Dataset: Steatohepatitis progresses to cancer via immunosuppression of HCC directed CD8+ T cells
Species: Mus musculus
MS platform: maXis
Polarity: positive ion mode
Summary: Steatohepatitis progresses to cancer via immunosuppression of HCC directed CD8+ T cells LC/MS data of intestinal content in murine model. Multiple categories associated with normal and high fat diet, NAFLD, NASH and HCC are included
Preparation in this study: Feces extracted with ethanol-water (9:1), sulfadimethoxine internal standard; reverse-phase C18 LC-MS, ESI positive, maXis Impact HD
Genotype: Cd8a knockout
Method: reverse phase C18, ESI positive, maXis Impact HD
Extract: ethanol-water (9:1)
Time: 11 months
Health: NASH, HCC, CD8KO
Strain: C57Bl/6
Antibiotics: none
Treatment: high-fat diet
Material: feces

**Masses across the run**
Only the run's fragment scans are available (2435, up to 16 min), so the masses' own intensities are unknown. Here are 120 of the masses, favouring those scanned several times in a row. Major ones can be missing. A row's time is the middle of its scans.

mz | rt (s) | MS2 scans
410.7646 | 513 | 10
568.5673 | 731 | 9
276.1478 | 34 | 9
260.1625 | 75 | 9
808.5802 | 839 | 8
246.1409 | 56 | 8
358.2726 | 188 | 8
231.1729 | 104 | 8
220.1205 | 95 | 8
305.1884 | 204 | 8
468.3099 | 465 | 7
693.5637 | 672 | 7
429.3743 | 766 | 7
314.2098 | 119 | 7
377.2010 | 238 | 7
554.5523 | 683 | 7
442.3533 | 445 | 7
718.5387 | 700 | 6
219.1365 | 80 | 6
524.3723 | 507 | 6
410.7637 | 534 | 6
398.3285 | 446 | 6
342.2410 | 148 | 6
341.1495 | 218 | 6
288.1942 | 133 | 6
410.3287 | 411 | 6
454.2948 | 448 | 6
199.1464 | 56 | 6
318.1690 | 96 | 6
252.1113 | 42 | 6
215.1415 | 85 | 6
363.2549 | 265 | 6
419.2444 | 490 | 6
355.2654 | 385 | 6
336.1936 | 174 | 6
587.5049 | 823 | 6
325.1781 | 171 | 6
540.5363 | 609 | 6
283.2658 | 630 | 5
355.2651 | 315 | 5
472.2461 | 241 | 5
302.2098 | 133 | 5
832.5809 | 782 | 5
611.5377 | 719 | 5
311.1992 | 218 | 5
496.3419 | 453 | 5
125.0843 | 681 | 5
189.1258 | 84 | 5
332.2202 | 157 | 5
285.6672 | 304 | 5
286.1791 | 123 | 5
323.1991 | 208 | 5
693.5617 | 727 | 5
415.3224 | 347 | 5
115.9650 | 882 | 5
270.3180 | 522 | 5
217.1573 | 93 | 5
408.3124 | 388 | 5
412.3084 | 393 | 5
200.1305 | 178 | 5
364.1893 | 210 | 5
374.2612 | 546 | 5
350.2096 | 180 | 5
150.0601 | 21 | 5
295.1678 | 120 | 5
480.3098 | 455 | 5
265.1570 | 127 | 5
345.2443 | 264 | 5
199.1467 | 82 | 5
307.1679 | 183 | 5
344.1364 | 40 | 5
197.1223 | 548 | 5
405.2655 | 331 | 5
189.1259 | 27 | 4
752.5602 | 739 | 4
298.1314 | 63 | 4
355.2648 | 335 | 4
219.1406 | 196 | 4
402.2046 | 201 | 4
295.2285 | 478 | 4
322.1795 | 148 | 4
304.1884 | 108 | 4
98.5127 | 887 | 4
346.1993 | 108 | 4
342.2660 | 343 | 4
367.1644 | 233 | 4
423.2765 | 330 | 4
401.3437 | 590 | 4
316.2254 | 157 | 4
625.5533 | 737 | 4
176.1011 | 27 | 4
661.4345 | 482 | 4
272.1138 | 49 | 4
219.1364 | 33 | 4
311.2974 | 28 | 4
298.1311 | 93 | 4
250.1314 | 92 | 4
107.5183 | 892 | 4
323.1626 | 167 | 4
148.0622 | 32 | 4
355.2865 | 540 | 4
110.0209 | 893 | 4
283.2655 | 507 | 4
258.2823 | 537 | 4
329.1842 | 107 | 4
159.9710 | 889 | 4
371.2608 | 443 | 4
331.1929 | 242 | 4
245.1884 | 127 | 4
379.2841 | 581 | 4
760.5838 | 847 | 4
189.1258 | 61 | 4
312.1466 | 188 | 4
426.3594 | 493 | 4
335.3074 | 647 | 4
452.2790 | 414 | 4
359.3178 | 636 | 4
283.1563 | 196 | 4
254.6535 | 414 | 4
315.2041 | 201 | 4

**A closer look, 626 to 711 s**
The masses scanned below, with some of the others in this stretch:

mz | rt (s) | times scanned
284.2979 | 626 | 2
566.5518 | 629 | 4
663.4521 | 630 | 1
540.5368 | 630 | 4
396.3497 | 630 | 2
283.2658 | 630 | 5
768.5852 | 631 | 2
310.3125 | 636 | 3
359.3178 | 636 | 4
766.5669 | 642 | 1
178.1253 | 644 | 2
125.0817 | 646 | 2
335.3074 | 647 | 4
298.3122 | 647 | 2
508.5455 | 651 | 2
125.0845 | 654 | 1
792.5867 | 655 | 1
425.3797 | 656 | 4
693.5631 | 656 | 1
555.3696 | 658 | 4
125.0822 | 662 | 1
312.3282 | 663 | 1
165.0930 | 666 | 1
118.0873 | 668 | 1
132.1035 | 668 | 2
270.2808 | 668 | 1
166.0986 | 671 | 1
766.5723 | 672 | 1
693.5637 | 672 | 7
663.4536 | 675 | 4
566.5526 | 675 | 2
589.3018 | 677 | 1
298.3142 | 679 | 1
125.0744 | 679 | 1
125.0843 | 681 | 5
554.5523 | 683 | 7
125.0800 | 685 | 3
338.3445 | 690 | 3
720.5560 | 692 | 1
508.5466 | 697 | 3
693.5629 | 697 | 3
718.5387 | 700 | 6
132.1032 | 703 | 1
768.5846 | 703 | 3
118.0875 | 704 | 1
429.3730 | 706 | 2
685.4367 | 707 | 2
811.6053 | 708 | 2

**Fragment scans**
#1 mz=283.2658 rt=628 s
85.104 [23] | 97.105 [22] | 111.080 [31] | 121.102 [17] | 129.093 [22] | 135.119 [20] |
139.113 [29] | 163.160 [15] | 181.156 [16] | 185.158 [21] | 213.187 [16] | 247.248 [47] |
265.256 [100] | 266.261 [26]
Tentative composition C18H35O2+.
Peak assignments: 265.256 C18H33O+ (H2O lost) | 213.187 C13H25O2+ (C5H10 lost) | 139.113 C9H15O+ (C9H20O lost) | 135.119 C10H15+ | 129.093 C7H13O2+ (C11H22 lost) | 121.102 C9H13+ | 111.080 C7H11O+ (C11H24O lost) | 85.104 C6H13+ (C12H22O2 lost)
Candidates for C18H34O2 [M+H]+, with the chance of each: 5-tetradecyloxolan-2-one, CCCCCCCCCCCCCCC1CCC(=O)O1 (7%) | 6-tridecyloxan-2-one, CCCCCCCCCCCCCC1CCCC(=O)O1 (5%) | not listed (88%)

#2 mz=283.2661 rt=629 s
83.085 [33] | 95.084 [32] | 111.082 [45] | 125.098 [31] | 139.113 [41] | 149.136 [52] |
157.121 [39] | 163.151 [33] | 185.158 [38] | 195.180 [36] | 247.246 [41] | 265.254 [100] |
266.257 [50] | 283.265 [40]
The ion is C18H35O2+. This scan alone may not settle the call.

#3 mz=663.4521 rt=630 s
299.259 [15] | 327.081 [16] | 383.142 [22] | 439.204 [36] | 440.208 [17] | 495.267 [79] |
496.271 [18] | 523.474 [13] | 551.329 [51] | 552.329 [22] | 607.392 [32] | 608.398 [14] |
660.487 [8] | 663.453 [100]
[M+H]+ of C42H63O4P, probably Tris(2,4-di-tert-butylphenyl)phosphate, CC(C)(C)c1ccc(OP(=O)(Oc2ccc(C(C)(C)C)cc2C(C)(C)C)Oc2ccc(C(C)(C)C)cc2C(C)(C)C)c(C(C)(C)C)c1. Likely class: Organic phosphoric acids and derivatives.
Peak assignments: 663.453 C42H64O4P+ (precursor) | 607.392 C38H56O4P+ (C4H8 lost) | 551.329 C34H48O4P+ (C8H16 lost) | 495.267 C30H40O4P+ (C12H24 lost) | 439.204 C26H32O4P+ | 383.142 C22H24O4P+
Candidates for C42H63O4P [M+H]+, with the chance of each: Tris(2,4-di-tert-butylphenyl)phosphate, CC(C)(C)c1ccc(OP(=O)(Oc2ccc(C(C)(C)C)cc2C(C)(C)C)Oc2ccc(C(C)(C)C)cc2C(C)(C)C)c(C(C)(C)C)c1 (81%) | not listed (19%)

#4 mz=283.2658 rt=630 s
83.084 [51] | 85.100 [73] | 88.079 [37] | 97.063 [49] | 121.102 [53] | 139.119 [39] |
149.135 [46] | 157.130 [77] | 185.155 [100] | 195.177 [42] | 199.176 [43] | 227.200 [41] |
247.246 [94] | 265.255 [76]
Tentative composition C18H35O2+.
Peak assignments: 265.255 C18H33O+ (H2O lost) | 247.246 C18H31+ (2 H2O lost) | 227.200 C14H27O2+ (C4H8 lost) | 195.177 C13H23O+ (C5H12O lost) | 185.155 C11H21O2+ (C7H14 lost) | 149.135 C11H17+ | 121.102 C9H13+ | 85.100 C6H13+ (C12H22O2 lost) | 83.084 C6H11+

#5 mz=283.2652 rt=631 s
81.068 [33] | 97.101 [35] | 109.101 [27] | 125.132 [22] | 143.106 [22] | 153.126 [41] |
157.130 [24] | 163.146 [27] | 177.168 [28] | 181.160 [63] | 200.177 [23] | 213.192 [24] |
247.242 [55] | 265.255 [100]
The ion is C18H35O2+.
Peak assignments: 265.255 C18H33O+ (H2O lost) | 247.242 C18H31+ (2 H2O lost) | 181.160 C12H21O+ (C6H14O lost) | 143.106 C8H15O2+ (C10H20 lost) | 125.132 C9H17+ (C9H18O2 lost) | 109.101 C8H13+ (C10H22O2 lost) | 97.101 C7H13+ (C11H22O2 lost)

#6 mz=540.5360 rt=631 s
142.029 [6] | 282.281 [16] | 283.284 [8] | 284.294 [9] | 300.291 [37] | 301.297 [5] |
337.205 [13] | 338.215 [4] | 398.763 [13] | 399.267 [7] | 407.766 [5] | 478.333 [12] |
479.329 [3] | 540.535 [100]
Tentative composition C34H70NO3+.

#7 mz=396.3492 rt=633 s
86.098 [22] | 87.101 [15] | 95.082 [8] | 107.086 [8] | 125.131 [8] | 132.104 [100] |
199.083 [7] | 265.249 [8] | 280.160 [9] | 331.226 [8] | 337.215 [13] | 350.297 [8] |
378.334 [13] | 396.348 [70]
A weak lead: FA 18:1 amide of leucine, C24H45NO3, [M+H]+.
Peak assignments: 396.348 C24H46NO3+ (precursor) | 132.104 C6H14NO2+ | 107.086 C8H11+ | 86.098 C5H12N+

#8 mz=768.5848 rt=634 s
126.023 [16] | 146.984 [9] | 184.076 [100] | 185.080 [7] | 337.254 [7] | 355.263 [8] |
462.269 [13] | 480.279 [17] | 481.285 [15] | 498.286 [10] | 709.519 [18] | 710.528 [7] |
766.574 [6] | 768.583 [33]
Ion C44H83NO7P+, likely [M+H]+ of C44H82NO7P; structure open.
Peak assignments: 709.519 C41H74O7P+ (C3H9N lost) | 462.269 C22H41NO7P+ | 146.984 C4H4O4P+

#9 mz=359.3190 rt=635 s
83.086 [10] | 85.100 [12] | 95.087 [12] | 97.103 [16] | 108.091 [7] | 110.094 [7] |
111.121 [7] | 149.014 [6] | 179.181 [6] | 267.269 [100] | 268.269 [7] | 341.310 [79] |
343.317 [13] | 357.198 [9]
A weak lead: MG 18:0, C21H42O4, [M+H]+.
Peak assignments: 341.310 C21H41O3+ (H2O lost) | 267.269 C18H35O+ (C3H8O3 lost) | 179.181 C13H23+ | 97.103 C7H13+ | 95.087 C7H11+ | 85.100 C6H13+ | 83.086 C6H11+

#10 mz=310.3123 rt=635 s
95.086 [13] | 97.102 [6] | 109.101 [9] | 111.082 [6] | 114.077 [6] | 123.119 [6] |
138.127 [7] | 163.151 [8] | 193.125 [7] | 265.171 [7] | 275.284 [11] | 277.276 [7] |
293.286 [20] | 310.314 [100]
Tentative composition C20H40NO+.

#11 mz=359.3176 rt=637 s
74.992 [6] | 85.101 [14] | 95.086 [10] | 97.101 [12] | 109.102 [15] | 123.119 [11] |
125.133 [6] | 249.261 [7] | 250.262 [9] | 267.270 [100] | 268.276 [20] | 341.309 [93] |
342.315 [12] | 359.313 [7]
Likely the lipid MG 18:0 (C21H42O4, [M+H]+).
Peak assignments: 341.309 C21H41O3+ (H2O lost) | 267.270 C18H35O+ (C3H8O3 lost) | 249.261 C18H33+ | 125.133 C9H17+ | 123.119 C9H15+ | 109.102 C8H13+ | 97.101 C7H13+ | 95.086 C7H11+ | 85.101 C6H13+

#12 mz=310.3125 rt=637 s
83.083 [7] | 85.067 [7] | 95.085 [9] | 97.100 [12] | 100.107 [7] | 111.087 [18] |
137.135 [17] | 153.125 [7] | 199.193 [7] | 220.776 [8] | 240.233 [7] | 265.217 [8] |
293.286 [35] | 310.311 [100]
A weak lead: FA 20:1 amide, C20H39NO, [M+H]+.

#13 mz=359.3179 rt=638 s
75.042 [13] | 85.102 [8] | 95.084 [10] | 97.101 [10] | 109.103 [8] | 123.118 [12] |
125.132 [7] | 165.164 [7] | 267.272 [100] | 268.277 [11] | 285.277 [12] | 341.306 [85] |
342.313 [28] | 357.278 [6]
A weak lead: MG 18:0, C21H42O4, [M+H]+.
Peak assignments: 341.306 C21H41O3+ (H2O lost) | 267.272 C18H35O+ (C3H8O3 lost) | 165.164 C12H21+ | 125.132 C9H17+ | 123.118 C9H15+ | 109.103 C8H13+ | 97.101 C7H13+ | 85.102 C6H13+

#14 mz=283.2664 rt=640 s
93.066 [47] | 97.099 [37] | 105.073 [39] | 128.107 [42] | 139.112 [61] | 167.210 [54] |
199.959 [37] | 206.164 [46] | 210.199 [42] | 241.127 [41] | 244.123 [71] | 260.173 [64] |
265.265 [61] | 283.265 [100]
The ion is C18H35O2+. This scan alone may not settle the call. Some main peaks are unassigned, so the spectrum may be mixed.

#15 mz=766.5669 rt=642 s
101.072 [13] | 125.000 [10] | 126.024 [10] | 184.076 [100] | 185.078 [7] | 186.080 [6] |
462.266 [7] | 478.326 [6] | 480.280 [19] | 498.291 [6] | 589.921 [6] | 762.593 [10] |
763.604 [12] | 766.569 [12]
Tentative composition C44H81NO7P+.
Peak assignments: 462.266 C22H41NO7P+ | 125.000 C2H6O4P+

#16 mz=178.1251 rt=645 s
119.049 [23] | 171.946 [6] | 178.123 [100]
Tentative composition C11H16NO+. This scan alone may not settle the call.
Peak assignments: 178.123 C11H16NO+ (precursor) | 119.049 C8H7O+ (C3H9N lost)

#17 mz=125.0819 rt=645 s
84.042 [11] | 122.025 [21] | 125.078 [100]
Tentative composition C5H9N4+. This scan alone may not settle the call.

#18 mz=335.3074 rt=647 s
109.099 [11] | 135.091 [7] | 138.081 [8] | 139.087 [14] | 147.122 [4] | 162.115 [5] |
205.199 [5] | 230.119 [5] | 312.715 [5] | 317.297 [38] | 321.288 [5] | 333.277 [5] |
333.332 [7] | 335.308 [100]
Tentative composition C21H39N2O+. This scan alone may not settle the call.
Peak assignments: 335.308 C21H39N2O+ (precursor) | 317.297 C21H37N2+ (H2O lost) | 205.199 C15H25+ (C6H14N2O lost) | 139.087 C7H11N2O+ (C14H28 lost) | 135.091 C8H11N2+

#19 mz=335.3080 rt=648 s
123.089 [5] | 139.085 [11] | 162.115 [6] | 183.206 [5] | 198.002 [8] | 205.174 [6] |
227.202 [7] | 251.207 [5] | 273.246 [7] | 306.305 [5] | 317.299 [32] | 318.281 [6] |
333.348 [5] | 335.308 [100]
Tentative composition C21H39N2O+. This scan alone may not settle the call.

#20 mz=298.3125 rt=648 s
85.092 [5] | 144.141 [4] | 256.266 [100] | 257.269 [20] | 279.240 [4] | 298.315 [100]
Ion C19H40NO+, likely [M+H]+ of C19H39NO; structure open. This scan alone may not settle the call.
Peak assignments: 298.315 C19H40NO+ (precursor) | 256.266 C16H34NO+ (C3H6 lost) | 144.141 C8H18NO+ (C11H22 lost)

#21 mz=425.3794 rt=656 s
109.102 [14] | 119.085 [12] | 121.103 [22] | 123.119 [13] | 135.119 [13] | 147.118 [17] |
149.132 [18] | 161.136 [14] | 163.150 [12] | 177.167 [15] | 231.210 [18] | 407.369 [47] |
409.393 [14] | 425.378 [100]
The ion is C30H49O+.
Peak assignments: 425.378 C30H49O+ (precursor) | 407.369 C30H47+ (H2O lost) | 177.167 C13H21+ | 163.150 C12H19+ | 161.136 C12H17+ | 149.132 C11H17+ | 147.118 C11H15+ | 135.119 C10H15+ | 123.119 C9H15+ | 121.103 C9H13+ | 119.085 C9H11+ | 109.102 C8H13+

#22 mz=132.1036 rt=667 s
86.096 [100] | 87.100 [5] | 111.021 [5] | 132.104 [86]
Ion C6H14NO2+, likely [M+H]+ of C6H13NO2; structure open. Likely class: Carboxylic acids and derivatives.
Peak assignments: 132.104 C6H14NO2+ (precursor) | 86.096 C5H12N+ (CH2O2 lost)
Candidates for C6H13NO2 [M+H]+, with the chance of each: Leucine, CC(C)CC(N)C(=O)O (27%) | Isoleucine, CCC(C)C(N)C(=O)O (9%) | not listed (64%)

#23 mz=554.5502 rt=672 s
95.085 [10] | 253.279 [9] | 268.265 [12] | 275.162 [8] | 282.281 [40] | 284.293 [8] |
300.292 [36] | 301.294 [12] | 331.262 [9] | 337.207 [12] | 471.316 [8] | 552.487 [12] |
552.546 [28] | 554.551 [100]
Tentative composition C35H72NO3+. This scan alone may not settle the call.

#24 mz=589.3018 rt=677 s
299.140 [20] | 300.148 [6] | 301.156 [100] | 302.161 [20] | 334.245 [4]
Ion C33H41N4O6+, likely [M+H]+ of C33H40N4O6; structure open.
Peak assignments: 300.148 C14H22NO6+
Candidates for C33H40N4O6 [M+H]+, with the chance of each: CCC1=C(C)C(=Cc2[nH]c(Cc3[nH]c(C=C4NC(=O)C(CC)=C4C)c(C)c3CCC(=O)O)c(CCC(=O)O)c2C)NC1=O (25%) | CCC1=C(C)C(=Cc2[nH]c(Cc3[nH]c(C=C4NC(=O)C(C)=C4CC)c(C)c3CCC(=O)O)c(CCC(=O)O)c2C)NC1=O (20%) | CCC1=C(C)C(=O)N=C1Cc1[nH]c(Cc2[nH]c(CC3=NC(=O)C(C)=C3CC)c(C)c2CCC(=O)O)c(CCC(=O)O)c1C (6%) | CCC1=C(C)C(=O)NC1=Cc1[nH]c(Cc2[nH]c(CC3=NC(=O)C(C)=C3CC)c(CCC(=O)O)c2C)c(C)c1CCC(=O)O (4%) | not listed (45%)

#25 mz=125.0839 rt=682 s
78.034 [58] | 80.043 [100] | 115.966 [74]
Tentative composition C5H9N4+. This scan alone may not settle the call.

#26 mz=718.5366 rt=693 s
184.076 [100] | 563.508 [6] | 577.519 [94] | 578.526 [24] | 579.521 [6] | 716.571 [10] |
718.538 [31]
The ion is C39H77NO8P+.
Peak assignments: 718.538 C39H77NO8P+ (precursor) | 578.526 C33H73NO4P+ (C6H4O4 lost) | 563.508 C36H67O4+ (C3H10NO4P lost)

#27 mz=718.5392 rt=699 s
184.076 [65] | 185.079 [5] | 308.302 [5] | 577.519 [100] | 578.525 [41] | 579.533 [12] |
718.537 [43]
The ion is C39H77NO8P+. Likely class: Glycerophospholipids.

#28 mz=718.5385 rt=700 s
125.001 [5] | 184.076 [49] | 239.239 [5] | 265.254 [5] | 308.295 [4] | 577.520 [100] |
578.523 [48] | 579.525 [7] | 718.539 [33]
The ion is C39H77NO8P+. Likely class: Glycerophospholipids.
Peak assignments: 718.539 C39H77NO8P+ (precursor) | 308.295 C20H38NO+ | 265.254 C18H33O+ | 239.239 C16H31O+ | 125.001 C2H6O4P+

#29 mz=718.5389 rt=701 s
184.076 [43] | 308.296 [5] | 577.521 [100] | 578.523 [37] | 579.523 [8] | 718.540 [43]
The ion is C39H77NO8P+.
Peak assignments: 718.540 C39H77NO8P+ (precursor) | 579.523 C33H72O5P+ (C6H5NO3 lost) | 577.521 C37H69O4+ (C2H8NO4P lost) | 308.296 C20H38NO+

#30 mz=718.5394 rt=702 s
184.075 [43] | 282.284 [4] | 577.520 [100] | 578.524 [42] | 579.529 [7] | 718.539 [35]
The ion is C39H77NO8P+. Likely class: Glycerophospholipids.
Peak assignments: 718.539 C39H77NO8P+ (precursor) | 577.520 C37H69O4+ (C2H8NO4P lost) | 282.284 C18H36NO+ | 184.075 C5H15NO4P+

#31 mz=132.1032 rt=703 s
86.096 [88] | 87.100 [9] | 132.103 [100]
Ion C6H14NO2+, likely [M+H]+ of C6H13NO2; structure open. Likely class: Carboxylic acids and derivatives.
Peak assignments: 132.103 C6H14NO2+ (precursor) | 86.096 C5H12N+ (CH2O2 lost)
Candidates for C6H13NO2 [M+H]+, with the chance of each: Leucine, CC(C)CC(N)C(=O)O (27%) | Isoleucine, CCC(C)C(N)C(=O)O (9%) | not listed (64%)

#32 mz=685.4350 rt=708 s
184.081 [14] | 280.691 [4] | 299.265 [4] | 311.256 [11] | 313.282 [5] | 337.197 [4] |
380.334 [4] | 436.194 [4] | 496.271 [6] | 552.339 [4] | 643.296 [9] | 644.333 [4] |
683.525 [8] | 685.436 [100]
The ion is C42H63NaO4P+. Another ion of the same compound would help confirm this.

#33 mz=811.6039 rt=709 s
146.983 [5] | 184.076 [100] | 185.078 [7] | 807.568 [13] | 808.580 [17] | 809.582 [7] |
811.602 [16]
A weak lead: PC 38:4, C46H84NO8P, [M+H]+. What was isolated is the M+1 isotope of that ion.

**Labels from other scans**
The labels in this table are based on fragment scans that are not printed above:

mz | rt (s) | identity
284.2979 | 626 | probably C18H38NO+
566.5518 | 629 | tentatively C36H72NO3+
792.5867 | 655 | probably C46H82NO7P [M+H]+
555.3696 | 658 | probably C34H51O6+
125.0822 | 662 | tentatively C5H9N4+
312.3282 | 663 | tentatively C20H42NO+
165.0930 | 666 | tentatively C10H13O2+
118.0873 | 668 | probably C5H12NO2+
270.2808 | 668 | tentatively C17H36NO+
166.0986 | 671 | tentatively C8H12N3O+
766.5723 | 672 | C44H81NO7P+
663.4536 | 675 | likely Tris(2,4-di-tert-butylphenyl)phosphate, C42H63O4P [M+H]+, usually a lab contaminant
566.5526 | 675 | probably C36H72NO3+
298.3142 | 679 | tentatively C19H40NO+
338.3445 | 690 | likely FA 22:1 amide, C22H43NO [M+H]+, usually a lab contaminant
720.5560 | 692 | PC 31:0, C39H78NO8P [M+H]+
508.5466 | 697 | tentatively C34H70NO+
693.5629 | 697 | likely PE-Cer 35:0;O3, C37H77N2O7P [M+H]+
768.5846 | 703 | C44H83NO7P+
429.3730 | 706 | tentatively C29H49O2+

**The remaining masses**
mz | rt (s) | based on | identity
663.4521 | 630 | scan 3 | likely Tris(2,4-di-tert-butylphenyl)phosphate, C42H63O4P [M+H]+, usually a lab contaminant
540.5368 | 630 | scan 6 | tentatively C34H70NO3+
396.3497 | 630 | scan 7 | tentatively FA 18:1 amide of leucine, C24H45NO3 [M+H]+
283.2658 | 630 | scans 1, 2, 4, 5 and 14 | tentatively C18H35O2+
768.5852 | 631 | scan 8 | probably C44H82NO7P [M+H]+
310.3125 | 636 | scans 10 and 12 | tentatively FA 20:1 amide, C20H39NO [M+H]+
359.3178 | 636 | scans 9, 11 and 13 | likely MG 18:0, C21H42O4 [M+H]+
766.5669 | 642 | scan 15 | tentatively C44H81NO7P+
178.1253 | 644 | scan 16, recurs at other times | tentatively C11H16NO+ (perhaps background, or a peak's tail)
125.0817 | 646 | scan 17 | tentatively C5H9N4+
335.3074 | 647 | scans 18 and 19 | tentatively C21H39N2O+
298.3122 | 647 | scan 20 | probably C19H39NO [M+H]+
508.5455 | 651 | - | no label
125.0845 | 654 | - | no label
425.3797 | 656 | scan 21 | C30H49O+
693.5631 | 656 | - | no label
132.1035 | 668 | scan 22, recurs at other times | probably C6H13NO2 [M+H]+ (perhaps background, or a peak's tail)
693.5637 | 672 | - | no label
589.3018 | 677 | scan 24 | probably C33H40N4O6 [M+H]+
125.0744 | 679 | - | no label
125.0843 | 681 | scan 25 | tentatively C5H9N4+
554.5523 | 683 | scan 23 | tentatively C35H72NO3+
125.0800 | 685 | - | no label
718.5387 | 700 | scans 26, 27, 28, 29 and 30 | C39H77NO8P+
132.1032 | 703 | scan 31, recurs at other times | probably C6H13NO2 [M+H]+ (perhaps background, or a peak's tail)
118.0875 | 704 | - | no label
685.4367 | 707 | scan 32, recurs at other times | probably C42H63NaO4P+ (perhaps background, or a peak's tail)
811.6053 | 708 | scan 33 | perhaps an isotope peak of C46H85NO8P+